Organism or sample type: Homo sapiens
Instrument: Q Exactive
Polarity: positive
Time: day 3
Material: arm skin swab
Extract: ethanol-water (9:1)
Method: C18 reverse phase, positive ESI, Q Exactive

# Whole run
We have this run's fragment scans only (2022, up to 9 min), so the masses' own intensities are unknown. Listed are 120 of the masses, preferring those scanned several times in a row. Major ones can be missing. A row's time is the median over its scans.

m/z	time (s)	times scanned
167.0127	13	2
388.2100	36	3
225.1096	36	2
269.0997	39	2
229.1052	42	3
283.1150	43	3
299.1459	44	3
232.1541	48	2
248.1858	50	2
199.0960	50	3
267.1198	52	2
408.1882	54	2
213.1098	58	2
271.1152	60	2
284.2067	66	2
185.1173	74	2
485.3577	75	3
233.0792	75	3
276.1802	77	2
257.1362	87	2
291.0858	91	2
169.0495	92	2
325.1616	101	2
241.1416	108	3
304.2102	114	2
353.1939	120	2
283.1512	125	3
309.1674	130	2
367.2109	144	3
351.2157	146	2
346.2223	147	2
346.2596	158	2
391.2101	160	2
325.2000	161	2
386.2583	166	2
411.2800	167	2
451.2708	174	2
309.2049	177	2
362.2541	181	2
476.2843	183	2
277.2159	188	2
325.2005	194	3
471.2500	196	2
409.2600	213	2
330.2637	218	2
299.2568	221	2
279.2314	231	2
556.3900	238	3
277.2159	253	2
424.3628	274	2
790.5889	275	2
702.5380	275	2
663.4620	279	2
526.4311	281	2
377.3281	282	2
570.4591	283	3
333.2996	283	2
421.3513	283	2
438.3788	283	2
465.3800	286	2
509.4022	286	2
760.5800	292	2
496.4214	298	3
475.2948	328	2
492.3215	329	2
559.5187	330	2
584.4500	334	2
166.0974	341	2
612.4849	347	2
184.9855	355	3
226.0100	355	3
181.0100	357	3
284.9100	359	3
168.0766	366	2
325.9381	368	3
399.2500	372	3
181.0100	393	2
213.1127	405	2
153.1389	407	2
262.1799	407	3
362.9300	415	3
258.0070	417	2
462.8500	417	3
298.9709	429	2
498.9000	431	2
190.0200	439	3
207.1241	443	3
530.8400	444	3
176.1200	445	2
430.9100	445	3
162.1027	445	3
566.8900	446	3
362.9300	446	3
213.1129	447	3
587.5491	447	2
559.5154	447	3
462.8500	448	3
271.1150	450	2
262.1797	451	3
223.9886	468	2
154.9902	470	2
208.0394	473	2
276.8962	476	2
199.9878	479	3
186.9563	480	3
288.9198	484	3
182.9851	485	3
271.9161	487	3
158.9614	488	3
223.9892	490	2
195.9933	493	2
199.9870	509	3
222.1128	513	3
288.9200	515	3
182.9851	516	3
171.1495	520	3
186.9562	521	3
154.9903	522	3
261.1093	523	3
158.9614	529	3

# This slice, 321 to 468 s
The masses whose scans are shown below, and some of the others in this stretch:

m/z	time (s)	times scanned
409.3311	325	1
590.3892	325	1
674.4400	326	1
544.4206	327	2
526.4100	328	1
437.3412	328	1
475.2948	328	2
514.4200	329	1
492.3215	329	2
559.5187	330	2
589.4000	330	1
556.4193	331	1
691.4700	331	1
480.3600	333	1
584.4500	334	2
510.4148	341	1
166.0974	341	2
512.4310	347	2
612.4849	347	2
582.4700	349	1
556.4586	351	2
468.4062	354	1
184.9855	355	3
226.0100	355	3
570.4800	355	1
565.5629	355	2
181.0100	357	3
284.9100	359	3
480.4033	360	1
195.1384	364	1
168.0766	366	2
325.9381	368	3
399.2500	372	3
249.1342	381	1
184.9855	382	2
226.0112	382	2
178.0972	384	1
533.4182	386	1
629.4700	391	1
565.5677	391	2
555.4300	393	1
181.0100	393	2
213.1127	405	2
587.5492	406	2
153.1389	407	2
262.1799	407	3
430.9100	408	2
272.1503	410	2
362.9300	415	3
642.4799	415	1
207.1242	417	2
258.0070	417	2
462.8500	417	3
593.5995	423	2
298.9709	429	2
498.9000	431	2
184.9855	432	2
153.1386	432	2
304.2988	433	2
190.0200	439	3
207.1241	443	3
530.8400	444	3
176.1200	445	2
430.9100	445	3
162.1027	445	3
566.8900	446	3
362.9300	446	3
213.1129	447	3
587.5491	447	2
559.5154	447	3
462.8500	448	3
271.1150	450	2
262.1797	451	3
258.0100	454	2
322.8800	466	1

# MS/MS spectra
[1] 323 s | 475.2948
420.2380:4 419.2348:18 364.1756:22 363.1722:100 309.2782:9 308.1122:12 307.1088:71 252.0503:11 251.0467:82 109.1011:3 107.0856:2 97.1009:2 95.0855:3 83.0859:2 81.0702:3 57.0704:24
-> Likely formula C28H43O4P ([M+H]+, ion C28H44O4P+). Confidence 0.89. Class: Organic phosphoric acids and derivatives.
Assigned peaks: 57.0704 C4H9+ | 251.0467 C12H12O4P+ | 307.1088 C16H20O4P+ | 363.1722 C20H28O4P+ | 419.2348 C24H36O4P+ (C4H8 lost)

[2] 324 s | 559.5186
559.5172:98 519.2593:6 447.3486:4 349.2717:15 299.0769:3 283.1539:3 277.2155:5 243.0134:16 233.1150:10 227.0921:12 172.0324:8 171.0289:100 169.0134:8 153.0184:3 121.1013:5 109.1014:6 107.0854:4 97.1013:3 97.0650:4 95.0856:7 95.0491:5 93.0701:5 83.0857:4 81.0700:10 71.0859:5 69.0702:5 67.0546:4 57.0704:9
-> Ion formula probably C34H68N2NaO2+. This ion alone may not settle the call.

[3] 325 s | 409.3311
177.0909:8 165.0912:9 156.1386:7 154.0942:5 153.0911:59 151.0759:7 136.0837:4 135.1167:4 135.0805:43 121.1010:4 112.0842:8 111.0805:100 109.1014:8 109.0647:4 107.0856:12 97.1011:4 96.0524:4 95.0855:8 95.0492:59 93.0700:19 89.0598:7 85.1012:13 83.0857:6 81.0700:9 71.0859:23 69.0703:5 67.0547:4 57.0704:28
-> Likely formula C25H44O4 ([M+H]+, ion C25H45O4+). Confidence 0.71.
Assigned peaks: 57.0704 C4H9+ | 67.0547 C5H7+ | 69.0703 C5H9+ | 71.0859 C5H11+ | 81.0700 C6H9+ | 83.0857 C6H11+ | 85.1012 C6H13+ | 93.0700 C7H9+ | 95.0492 C6H7O+ | 95.0855 C7H11+ | 107.0856 C8H11+ | 109.0647 C7H9O+ | 109.1014 C8H13+ | 111.0805 C7H11O+ | 135.0805 C9H11O+ | 151.0759 C9H11O2+ | 153.0911 C9H13O2+ | 165.0912 C10H13O2+ | 177.0909 C11H13O2+

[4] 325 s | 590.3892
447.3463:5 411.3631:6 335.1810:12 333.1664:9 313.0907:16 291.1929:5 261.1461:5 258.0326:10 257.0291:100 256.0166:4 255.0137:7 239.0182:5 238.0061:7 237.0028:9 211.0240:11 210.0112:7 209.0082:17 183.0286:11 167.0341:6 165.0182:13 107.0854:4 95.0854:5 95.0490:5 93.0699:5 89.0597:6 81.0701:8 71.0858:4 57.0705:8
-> Fragments with one fitting formula: 95.0854 C7H11+, 89.0597 C4H9O2+, 81.0701 C6H9+, 57.0705 C4H9+.

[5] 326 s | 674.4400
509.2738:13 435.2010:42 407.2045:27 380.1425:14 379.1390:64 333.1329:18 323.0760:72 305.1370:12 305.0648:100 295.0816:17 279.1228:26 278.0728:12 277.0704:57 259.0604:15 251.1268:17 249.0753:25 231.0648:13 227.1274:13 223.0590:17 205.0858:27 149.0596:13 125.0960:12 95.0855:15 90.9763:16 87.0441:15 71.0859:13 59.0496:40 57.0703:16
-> Fragments with one fitting formula: 95.0855 C7H11+, 87.0441 C4H7O2+, 71.0859 C5H11+, 59.0496 C3H7O+, 57.0703 C4H9+.

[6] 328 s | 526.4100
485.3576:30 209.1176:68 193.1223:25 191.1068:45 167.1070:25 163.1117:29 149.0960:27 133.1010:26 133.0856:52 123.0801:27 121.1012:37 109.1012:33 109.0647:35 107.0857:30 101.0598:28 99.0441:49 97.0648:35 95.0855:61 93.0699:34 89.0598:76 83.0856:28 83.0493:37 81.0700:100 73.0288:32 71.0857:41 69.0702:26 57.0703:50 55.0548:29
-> Likely formula C30H52O6 ([M+NH4]+, ion C30H56NO6+). Confidence 0.95.
Assigned peaks: 55.0548 C4H7+ | 57.0703 C4H9+ | 69.0702 C5H9+ | 71.0857 C5H11+ | 73.0288 C3H5O2+ | 81.0700 C6H9+ | 83.0493 C5H7O+ | 83.0856 C6H11+ | 93.0699 C7H9+ | 95.0855 C7H11+ | 97.0648 C6H9O+ | 99.0441 C5H7O2+ | 101.0598 C5H9O2+ | 107.0857 C8H11+ | 109.0647 C7H9O+ | 109.1012 C8H13+ | 133.1010 C10H13+ | 149.0960 C10H13O+ | 163.1117 C11H15O+ | 167.1070 C10H15O2+ | 191.1068 C12H15O2+ | 193.1223 C12H17O2+ | 209.1176 C12H17O3+

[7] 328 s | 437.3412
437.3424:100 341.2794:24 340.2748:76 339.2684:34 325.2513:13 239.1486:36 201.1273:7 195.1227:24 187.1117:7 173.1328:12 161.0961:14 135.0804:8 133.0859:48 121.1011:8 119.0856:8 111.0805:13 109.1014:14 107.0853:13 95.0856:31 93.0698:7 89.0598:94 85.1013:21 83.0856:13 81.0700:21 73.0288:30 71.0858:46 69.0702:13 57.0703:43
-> The ion is C30H45O2+. This ion alone may not settle the call. Confidence 0.93.
Assigned peaks: 57.0703 C4H9+ | 69.0702 C5H9+ | 71.0858 C5H11+ | 73.0288 C3H5O2+ | 81.0700 C6H9+ | 83.0856 C6H11+ | 85.1013 C6H13+ | 93.0698 C7H9+ | 95.0856 C7H11+ | 107.0853 C8H11+ | 109.1014 C8H13+ | 111.0805 C7H11O+ | 119.0856 C9H11+ | 135.0804 C9H11O+ | 161.0961 C11H13O+ | 173.1328 C13H17+ | 187.1117 C13H15O+ | 201.1273 C14H17O+ | 325.2513 C23H33O+ | 339.2684 C24H35O+ (C6H10O lost) | 340.2748 C24H36O+• | 437.3424 precursor

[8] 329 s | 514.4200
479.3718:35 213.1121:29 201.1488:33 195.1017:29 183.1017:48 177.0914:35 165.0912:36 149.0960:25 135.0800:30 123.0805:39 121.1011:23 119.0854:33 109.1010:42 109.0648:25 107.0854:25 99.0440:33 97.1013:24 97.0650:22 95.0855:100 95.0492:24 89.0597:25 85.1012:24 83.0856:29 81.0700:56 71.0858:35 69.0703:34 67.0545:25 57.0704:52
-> Fragments with one fitting formula: 119.0854 C9H11+, 109.1010 C8H13+, 109.0648 C7H9O+, 107.0854 C8H11+, 97.1013 C7H13+, 97.0650 C6H9O+, 95.0855 C7H11+, 95.0492 C6H7O+, 89.0597 C4H9O2+, 85.1012 C6H13+, 83.0856 C6H11+, 81.0700 C6H9+, 71.0858 C5H11+, 69.0703 C5H9+, 67.0545 C5H7+, 57.0704 C4H9+. Commonly read as 89.0597 (polyethylene glycol unit), though other structures fit.

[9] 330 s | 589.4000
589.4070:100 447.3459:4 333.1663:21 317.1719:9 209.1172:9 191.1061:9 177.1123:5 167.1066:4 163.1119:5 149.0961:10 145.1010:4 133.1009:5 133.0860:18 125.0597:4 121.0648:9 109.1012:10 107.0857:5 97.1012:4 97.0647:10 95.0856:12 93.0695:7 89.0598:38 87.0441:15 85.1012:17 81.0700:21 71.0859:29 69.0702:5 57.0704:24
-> Fragments with one fitting formula: 163.1119 C11H15O+, 149.0961 C10H13O+, 145.1010 C11H13+, 133.1009 C10H13+, 133.0860 C6H13O3+, 125.0597 C7H9O2+, 109.1012 C8H13+, 107.0857 C8H11+, 97.1012 C7H13+, 95.0856 C7H11+, 93.0695 C7H9+, 89.0598 C4H9O2+, 87.0441 C4H7O2+, 85.1012 C6H13+, 81.0700 C6H9+, 71.0859 C5H11+, 69.0702 C5H9+, 57.0704 C4H9+. Commonly read as 133.0860 (polyethylene glycol unit), 89.0598 (polyethylene glycol unit), though other structures fit.

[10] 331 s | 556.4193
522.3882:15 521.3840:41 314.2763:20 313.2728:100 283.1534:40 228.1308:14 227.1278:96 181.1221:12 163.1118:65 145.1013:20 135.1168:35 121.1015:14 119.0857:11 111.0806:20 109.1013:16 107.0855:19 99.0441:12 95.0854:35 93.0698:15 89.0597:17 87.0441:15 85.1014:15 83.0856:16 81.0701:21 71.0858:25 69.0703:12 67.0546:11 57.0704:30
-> Likely formula C31H54O7 ([M+NH4]+, ion C31H58NO7+). Confidence 0.98. Class: Glycerolipids.
Assigned peaks: 57.0704 C4H9+ | 67.0546 C5H7+ | 69.0703 C5H9+ | 71.0858 C5H11+ | 81.0701 C6H9+ | 83.0856 C6H11+ | 85.1014 C6H13+ | 87.0441 C4H7O2+ | 93.0698 C7H9+ | 95.0854 C7H11+ | 99.0441 C5H7O2+ | 107.0855 C8H11+ | 109.1013 C8H13+ | 111.0806 C7H11O+ | 119.0857 C9H11+ | 135.1168 C10H15+ | 145.1013 C11H13+ | 163.1118 C11H15O+ | 181.1221 C11H17O2+ | 227.1278 C12H19O4+ | 283.1534 C15H23O5+ | 313.2728 C19H37O3+ | 521.3840 C31H53O6+ (H2O + NH3 lost)

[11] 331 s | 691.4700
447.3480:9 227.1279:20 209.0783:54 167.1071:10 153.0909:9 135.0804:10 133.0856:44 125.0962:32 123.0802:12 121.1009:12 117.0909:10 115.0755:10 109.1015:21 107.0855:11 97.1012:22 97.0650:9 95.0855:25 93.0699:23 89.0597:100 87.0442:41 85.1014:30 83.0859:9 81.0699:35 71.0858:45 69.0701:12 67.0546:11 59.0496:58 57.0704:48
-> Fragments with one fitting formula: 115.0755 C6H11O2+, 109.1015 C8H13+, 107.0855 C8H11+, 97.1012 C7H13+, 97.0650 C6H9O+, 95.0855 C7H11+, 93.0699 C7H9+, 89.0597 C4H9O2+, 87.0442 C4H7O2+, 85.1014 C6H13+, 83.0859 C6H11+, 81.0699 C6H9+, 71.0858 C5H11+, 69.0701 C5H9+, 67.0546 C5H7+, 59.0496 C3H7O+, 57.0704 C4H9+. Commonly read as 89.0597 (polyethylene glycol unit), though other structures fit.

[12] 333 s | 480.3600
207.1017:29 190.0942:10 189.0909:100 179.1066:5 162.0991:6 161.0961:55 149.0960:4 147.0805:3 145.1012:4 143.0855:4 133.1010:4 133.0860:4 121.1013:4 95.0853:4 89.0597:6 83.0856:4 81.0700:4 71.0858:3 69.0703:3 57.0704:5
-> Formula candidates: C28H51NO3P+ 0.11. Fragments with one fitting formula: 89.0597 C4H9O2+.

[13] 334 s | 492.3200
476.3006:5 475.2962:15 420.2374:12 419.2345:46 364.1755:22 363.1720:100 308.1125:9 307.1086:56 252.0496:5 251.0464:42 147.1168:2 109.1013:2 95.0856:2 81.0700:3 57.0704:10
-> Appears at about the same time as scan 1, and the two masses fit one molecule, C28H43O4P, as [M+H]+ there and [M+NH4]+ here. Tentatively bis(2,4-ditert-butylphenyl) hydrogen phosphate, CC(C)(C)c1ccc(OP(=O)(O)Oc2ccc(C(C)(C)C)cc2C(C)(C)C)c(C(C)(C)C)c1 (C28H43O4P, [M+NH4]+). Confidence 0.64. Class: Organic phosphoric acids and derivatives.
Assigned peaks: 57.0704 C4H9+ | 251.0464 C12H12O4P+ | 307.1086 C16H20O4P+ | 363.1720 C20H28O4P+ | 419.2345 C24H36O4P+ (C4H11N lost) | 475.2962 C28H44O4P+ (NH3 lost)
Possible structures for C28H43O4P [M+NH4]+ (probability): bis(2,4-ditert-butylphenyl) hydrogen phosphate, CC(C)(C)c1ccc(OP(=O)(O)Oc2ccc(C(C)(C)C)cc2C(C)(C)C)c(C(C)(C)C)c1 (0.64) | bis(2,6-ditert-butylphenyl) hydrogen phosphate, CC(C)(C)c1cccc(C(C)(C)C)c1OP(=O)(O)Oc1c(C(C)(C)C)cccc1C(C)(C)C (0.04) | bis(3,5-ditert-butylphenyl) hydrogen phosphate, CC(C)(C)c1cc(OP(=O)(O)Oc2cc(C(C)(C)C)cc(C(C)(C)C)c2)cc(C(C)(C)C)c1 (0.03) | something else (0.29)

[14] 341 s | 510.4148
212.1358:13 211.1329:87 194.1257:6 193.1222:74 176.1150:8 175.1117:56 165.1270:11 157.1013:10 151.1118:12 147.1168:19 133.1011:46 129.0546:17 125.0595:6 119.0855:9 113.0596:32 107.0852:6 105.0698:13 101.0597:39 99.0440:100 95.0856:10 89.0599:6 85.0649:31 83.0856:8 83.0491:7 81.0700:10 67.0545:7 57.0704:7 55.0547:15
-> Likely formula C30H52O5 ([M+NH4]+, ion C30H56NO5+). Confidence 0.92.
Assigned peaks: 55.0547 C4H7+ | 57.0704 C4H9+ | 67.0545 C5H7+ | 81.0700 C6H9+ | 83.0491 C5H7O+ | 83.0856 C6H11+ | 85.0649 C5H9O+ | 95.0856 C7H11+ | 99.0440 C5H7O2+ | 101.0597 C5H9O2+ | 105.0698 C8H9+ | 107.0852 C8H11+ | 113.0596 C6H9O2+ | 119.0855 C9H11+ | 125.0595 C7H9O2+ | 129.0546 C6H9O3+ | 133.1011 C10H13+ | 147.1168 C11H15+ | 151.1118 C10H15O+ | 157.1013 C12H13+ | 165.1270 C11H17O+ | 175.1117 C12H15O+ | 193.1222 C12H17O2+ | 211.1329 C12H19O3+

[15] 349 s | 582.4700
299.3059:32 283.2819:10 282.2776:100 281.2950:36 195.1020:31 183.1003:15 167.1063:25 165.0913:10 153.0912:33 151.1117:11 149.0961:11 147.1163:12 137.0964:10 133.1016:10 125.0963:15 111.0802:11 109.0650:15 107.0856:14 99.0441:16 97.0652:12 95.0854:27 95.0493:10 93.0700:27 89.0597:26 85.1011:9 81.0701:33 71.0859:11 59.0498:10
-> Fragments with one fitting formula: 147.1163 C11H15+, 137.0964 C9H13O+, 133.1016 C10H13+, 109.0650 C7H9O+, 107.0856 C8H11+, 99.0441 C5H7O2+, 97.0652 C6H9O+, 95.0854 C7H11+, 95.0493 C6H7O+, 93.0700 C7H9+, 89.0597 C4H9O2+, 85.1011 C6H13+, 81.0701 C6H9+, 71.0859 C5H11+, 59.0498 C3H7O+. Commonly read as 89.0597 (polyethylene glycol unit), though other structures fit.

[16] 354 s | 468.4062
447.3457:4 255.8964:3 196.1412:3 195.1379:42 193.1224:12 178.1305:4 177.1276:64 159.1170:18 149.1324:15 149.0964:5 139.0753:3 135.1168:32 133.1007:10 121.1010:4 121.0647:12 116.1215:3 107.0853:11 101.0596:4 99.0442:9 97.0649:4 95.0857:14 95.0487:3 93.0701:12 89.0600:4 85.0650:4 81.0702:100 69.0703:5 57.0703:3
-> Likely formula C28H50O4 ([M+NH4]+, ion C28H54NO4+). Confidence 0.93.
Assigned peaks: 69.0703 C5H9+ | 81.0702 C6H9+ | 85.0650 C5H9O+ | 93.0701 C7H9+ | 95.0857 C7H11+ | 99.0442 C5H7O2+ | 107.0853 C8H11+ | 121.0647 C8H9O+ | 133.1007 C10H13+ | 135.1168 C10H15+ | 149.0964 C10H13O+ | 149.1324 C11H17+ | 159.1170 C12H15+ | 177.1276 C12H17O+ | 193.1224 C12H17O2+ | 195.1379 C12H19O2+

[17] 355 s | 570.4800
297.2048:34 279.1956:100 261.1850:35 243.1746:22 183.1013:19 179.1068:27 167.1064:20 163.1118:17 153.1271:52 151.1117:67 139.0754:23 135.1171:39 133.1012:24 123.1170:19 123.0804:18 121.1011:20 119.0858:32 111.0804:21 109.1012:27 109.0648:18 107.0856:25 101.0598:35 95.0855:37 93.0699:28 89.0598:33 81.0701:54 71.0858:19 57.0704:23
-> Fragments with one fitting formula: 163.1118 C11H15O+, 151.1117 C10H15O+, 135.1171 C10H15+, 133.1012 C10H13+, 123.1170 C9H15+, 119.0858 C9H11+, 109.1012 C8H13+, 109.0648 C7H9O+, 107.0856 C8H11+, 101.0598 C5H9O2+, 95.0855 C7H11+, 93.0699 C7H9+, 89.0598 C4H9O2+, 81.0701 C6H9+, 71.0858 C5H11+, 57.0704 C4H9+. Commonly read as 89.0598 (polyethylene glycol unit), though other structures fit.

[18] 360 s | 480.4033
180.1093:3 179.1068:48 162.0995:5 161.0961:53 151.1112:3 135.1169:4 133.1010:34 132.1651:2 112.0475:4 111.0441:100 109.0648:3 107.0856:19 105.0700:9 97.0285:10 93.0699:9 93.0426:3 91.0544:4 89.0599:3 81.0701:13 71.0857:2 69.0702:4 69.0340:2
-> Likely formula C29H50O4 ([M+NH4]+, ion C29H54NO4+). Confidence 0.97.
Assigned peaks: 81.0701 C6H9+ | 93.0699 C7H9+ | 97.0285 C5H5O2+ | 105.0700 C8H9+ | 107.0856 C8H11+ | 111.0441 C6H7O2+ | 133.1010 C10H13+ | 135.1169 C10H15+ | 161.0961 C11H13O+ | 179.1068 C11H15O2+

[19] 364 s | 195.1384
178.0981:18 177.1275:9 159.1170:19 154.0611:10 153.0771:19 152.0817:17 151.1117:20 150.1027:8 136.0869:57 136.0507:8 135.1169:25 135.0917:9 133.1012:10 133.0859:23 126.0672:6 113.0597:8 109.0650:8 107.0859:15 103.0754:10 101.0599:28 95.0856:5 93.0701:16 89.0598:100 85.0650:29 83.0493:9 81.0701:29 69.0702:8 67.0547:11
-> Likely formula C12H18O2 ([M+H]+, ion C12H19O2+). Confidence 0.75.
Assigned peaks: 67.0547 C5H7+ | 69.0702 C5H9+ | 81.0701 C6H9+ | 83.0493 C5H7O+ | 85.0650 C5H9O+ | 93.0701 C7H9+ | 95.0856 C7H11+ | 101.0599 C5H9O2+ (C7H10 lost) | 103.0754 C5H11O2+ (C7H8 lost) | 107.0859 C8H11+ (C4H8O2 lost) | 109.0650 C7H9O+ (C5H10O lost) | 113.0597 C6H9O2+ (C6H10 lost) | 133.1012 C10H13+ (C2H6O2 lost) | 135.1169 C10H15+ (C2H4O2 lost) | 151.1117 C10H15O+ (C2H4O lost) | 159.1170 C12H15+ (2 H2O lost) | 177.1275 C12H17O+ (H2O lost)

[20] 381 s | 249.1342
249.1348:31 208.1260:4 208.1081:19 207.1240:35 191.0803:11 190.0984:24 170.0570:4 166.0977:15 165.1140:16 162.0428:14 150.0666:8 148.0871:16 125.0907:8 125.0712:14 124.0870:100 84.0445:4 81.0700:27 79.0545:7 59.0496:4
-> The ion is C12H17N4O2+. This ion alone may not settle the call. Confidence 0.93.
Assigned peaks: 59.0496 C3H7O+ | 79.0545 C6H7+ | 81.0700 C6H9+ | 84.0445 C4H6NO+ | 124.0870 C6H10N3+ | 125.0712 C6H9N2O+ | 148.0871 C8H10N3+ | 150.0666 C7H8N3O+ (C5H9NO lost) | 162.0428 C8H6N2O2+• | 165.1140 C8H13N4+ (C4H4O2 lost) | 166.0977 C8H12N3O+ (C4H5NO lost) | 190.0984 C10H12N3O+ (C2H5NO lost) | 207.1240 C10H15N4O+ (C2H2O lost) | 208.1081 C10H14N3O2+ (C2H3N lost) | 249.1348 precursor

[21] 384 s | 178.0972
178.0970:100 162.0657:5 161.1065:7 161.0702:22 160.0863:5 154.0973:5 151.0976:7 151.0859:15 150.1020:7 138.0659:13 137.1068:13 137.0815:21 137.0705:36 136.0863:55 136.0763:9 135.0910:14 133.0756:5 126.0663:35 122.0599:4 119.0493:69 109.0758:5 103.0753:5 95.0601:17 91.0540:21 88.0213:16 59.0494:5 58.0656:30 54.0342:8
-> The ion is C9H12N3O+. Confidence 0.92.
Assigned peaks: 54.0342 C3H4N+ | 58.0656 C3H8N+ | 59.0494 C3H7O+ | 91.0540 C7H7+ (C2H5N3O lost) | 95.0601 C5H7N2+ (C4H5NO lost) | 109.0758 C6H9N2+ (C3H3NO lost) | 119.0493 C8H7O+ (CH5N3 lost) | 122.0599 C7H8NO+ (C2H4N2 lost) | 126.0663 C5H8N3O+ (C4H4 lost) | 133.0756 C8H9N2+ (CH3NO lost) | 135.0910 C8H11N2+ (HNCO lost) | 136.0763 C8H10NO+ (CH2N2 lost) | 136.0863 C7H10N3+ (C2H2O lost) | 137.0705 C7H9N2O+ (C2H3N lost) | 138.0659 C6H8N3O+ (C3H4 lost) | 150.1020 C8H12N3+ (CO lost) | 151.0859 C8H11N2O+ (HCN lost) | 160.0863 C9H10N3+ (H2O lost) | 161.0702 C9H9N2O+ (NH3 lost) | 162.0657 C8H8N3O+ (CH4 lost) | 178.0970 precursor

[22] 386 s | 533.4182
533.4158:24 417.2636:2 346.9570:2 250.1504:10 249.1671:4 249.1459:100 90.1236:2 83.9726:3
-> Ion formula probably C31H58NaO5+. A better scan would help confirm this. Confidence 0.67.
Assigned peaks: 249.1459 C13H22NaO3+ | 533.4158 precursor

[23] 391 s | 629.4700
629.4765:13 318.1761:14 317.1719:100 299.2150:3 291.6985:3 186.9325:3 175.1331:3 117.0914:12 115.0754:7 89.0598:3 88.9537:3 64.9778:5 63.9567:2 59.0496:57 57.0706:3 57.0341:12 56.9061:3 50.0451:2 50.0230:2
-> Fragments with one fitting formula: 117.0914 C6H13O2+, 115.0754 C6H11O2+, 59.0496 C3H7O+, 57.0341 C3H5O+.

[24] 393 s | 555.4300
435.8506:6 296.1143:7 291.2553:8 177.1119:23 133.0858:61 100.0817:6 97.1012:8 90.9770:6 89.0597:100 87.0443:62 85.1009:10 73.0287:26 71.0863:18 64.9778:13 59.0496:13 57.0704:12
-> Fragments with one fitting formula: 97.1012 C7H13+, 89.0597 C4H9O2+, 87.0443 C4H7O2+, 85.1009 C6H13+, 73.0287 C3H5O2+, 71.0863 C5H11+, 59.0496 C3H7O+, 57.0704 C4H9+. Commonly read as 89.0597 (polyethylene glycol unit), though other structures fit.

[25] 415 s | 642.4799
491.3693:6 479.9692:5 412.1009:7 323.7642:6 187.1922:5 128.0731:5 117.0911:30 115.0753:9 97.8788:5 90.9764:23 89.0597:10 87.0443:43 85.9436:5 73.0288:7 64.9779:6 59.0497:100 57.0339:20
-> Fragments with one fitting formula: 117.0911 C6H13O2+, 89.0597 C4H9O2+, 87.0443 C4H7O2+, 73.0288 C3H5O2+, 59.0497 C3H7O+, 57.0339 C3H5O+.

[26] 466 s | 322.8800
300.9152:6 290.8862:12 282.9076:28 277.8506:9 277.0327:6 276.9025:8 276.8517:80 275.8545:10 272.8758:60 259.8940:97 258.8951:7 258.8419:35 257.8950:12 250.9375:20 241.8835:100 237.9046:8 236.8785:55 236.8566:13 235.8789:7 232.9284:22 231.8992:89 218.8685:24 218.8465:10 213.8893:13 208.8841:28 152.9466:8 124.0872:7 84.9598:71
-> Reads as inorganic or metal-containing ion. Confidence 0.80.

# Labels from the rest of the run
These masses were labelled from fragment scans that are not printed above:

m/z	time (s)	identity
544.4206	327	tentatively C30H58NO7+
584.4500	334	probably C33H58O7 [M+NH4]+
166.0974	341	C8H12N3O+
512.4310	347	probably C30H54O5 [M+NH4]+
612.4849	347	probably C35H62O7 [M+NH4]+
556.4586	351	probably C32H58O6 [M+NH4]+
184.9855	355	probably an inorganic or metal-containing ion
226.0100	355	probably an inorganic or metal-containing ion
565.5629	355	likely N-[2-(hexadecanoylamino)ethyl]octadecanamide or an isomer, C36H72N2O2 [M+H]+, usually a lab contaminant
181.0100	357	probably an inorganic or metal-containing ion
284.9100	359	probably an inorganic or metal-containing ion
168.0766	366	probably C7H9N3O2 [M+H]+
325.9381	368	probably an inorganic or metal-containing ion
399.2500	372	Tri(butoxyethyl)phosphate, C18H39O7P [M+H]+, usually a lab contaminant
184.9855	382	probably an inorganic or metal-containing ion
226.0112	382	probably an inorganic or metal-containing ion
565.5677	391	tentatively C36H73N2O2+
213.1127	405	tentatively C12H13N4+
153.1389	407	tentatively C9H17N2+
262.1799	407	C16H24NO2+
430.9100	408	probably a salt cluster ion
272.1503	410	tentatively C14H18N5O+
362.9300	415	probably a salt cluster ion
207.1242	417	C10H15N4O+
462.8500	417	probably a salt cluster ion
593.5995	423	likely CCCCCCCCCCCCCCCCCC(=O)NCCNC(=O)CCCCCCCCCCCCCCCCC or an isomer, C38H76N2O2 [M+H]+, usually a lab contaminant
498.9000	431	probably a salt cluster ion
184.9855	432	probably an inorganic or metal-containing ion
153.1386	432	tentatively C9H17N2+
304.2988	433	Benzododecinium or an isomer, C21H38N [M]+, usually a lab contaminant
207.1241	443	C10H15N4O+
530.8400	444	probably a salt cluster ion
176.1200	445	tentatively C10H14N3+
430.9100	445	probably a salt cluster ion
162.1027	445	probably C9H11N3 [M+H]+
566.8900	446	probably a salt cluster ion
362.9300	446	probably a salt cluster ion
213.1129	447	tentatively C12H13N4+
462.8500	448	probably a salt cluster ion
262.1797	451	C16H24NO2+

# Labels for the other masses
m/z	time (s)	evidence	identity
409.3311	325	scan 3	probably C25H44O4 [M+H]+
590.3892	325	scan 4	unknown
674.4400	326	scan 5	unknown
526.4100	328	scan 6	probably C30H52O6 [M+NH4]+
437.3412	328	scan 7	probably C30H45O2+
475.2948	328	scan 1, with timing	probably [M+H]+ of the molecule that gives 492.3215 (C28H43O4P), usually a lab contaminant
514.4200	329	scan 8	unknown
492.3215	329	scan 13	tentatively bis(2,4-ditert-butylphenyl) hydrogen phosphate, C28H43O4P [M+NH4]+, usually a lab contaminant
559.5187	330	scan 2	tentatively C34H68N2NaO2+
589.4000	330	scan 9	unknown
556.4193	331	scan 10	probably C31H54O7 [M+NH4]+
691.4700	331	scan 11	unknown
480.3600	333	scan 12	unknown
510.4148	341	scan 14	probably C30H52O5 [M+NH4]+
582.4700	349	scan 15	unknown
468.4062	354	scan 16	probably C28H50O4 [M+NH4]+
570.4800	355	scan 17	unknown
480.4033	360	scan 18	probably C29H50O4 [M+NH4]+
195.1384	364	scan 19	probably C12H18O2 [M+H]+
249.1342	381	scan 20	probably C12H17N4O2+
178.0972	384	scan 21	C9H12N3O+
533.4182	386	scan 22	tentatively C31H58NaO5+
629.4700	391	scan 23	unknown
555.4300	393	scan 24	unknown
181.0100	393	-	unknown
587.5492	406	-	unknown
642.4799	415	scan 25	unknown
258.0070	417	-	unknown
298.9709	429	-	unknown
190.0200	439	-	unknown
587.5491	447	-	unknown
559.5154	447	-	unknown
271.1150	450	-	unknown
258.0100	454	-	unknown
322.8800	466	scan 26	probably an inorganic or metal-containing ion

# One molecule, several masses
- At 329 s, 2 masses probably come from one molecule, tentatively bis(2,4-ditert-butylphenyl) hydrogen phosphate (C28H43O4P), usually a lab contaminant: 492.3215 [M+NH4]+ and 475.2948 [M+H]+.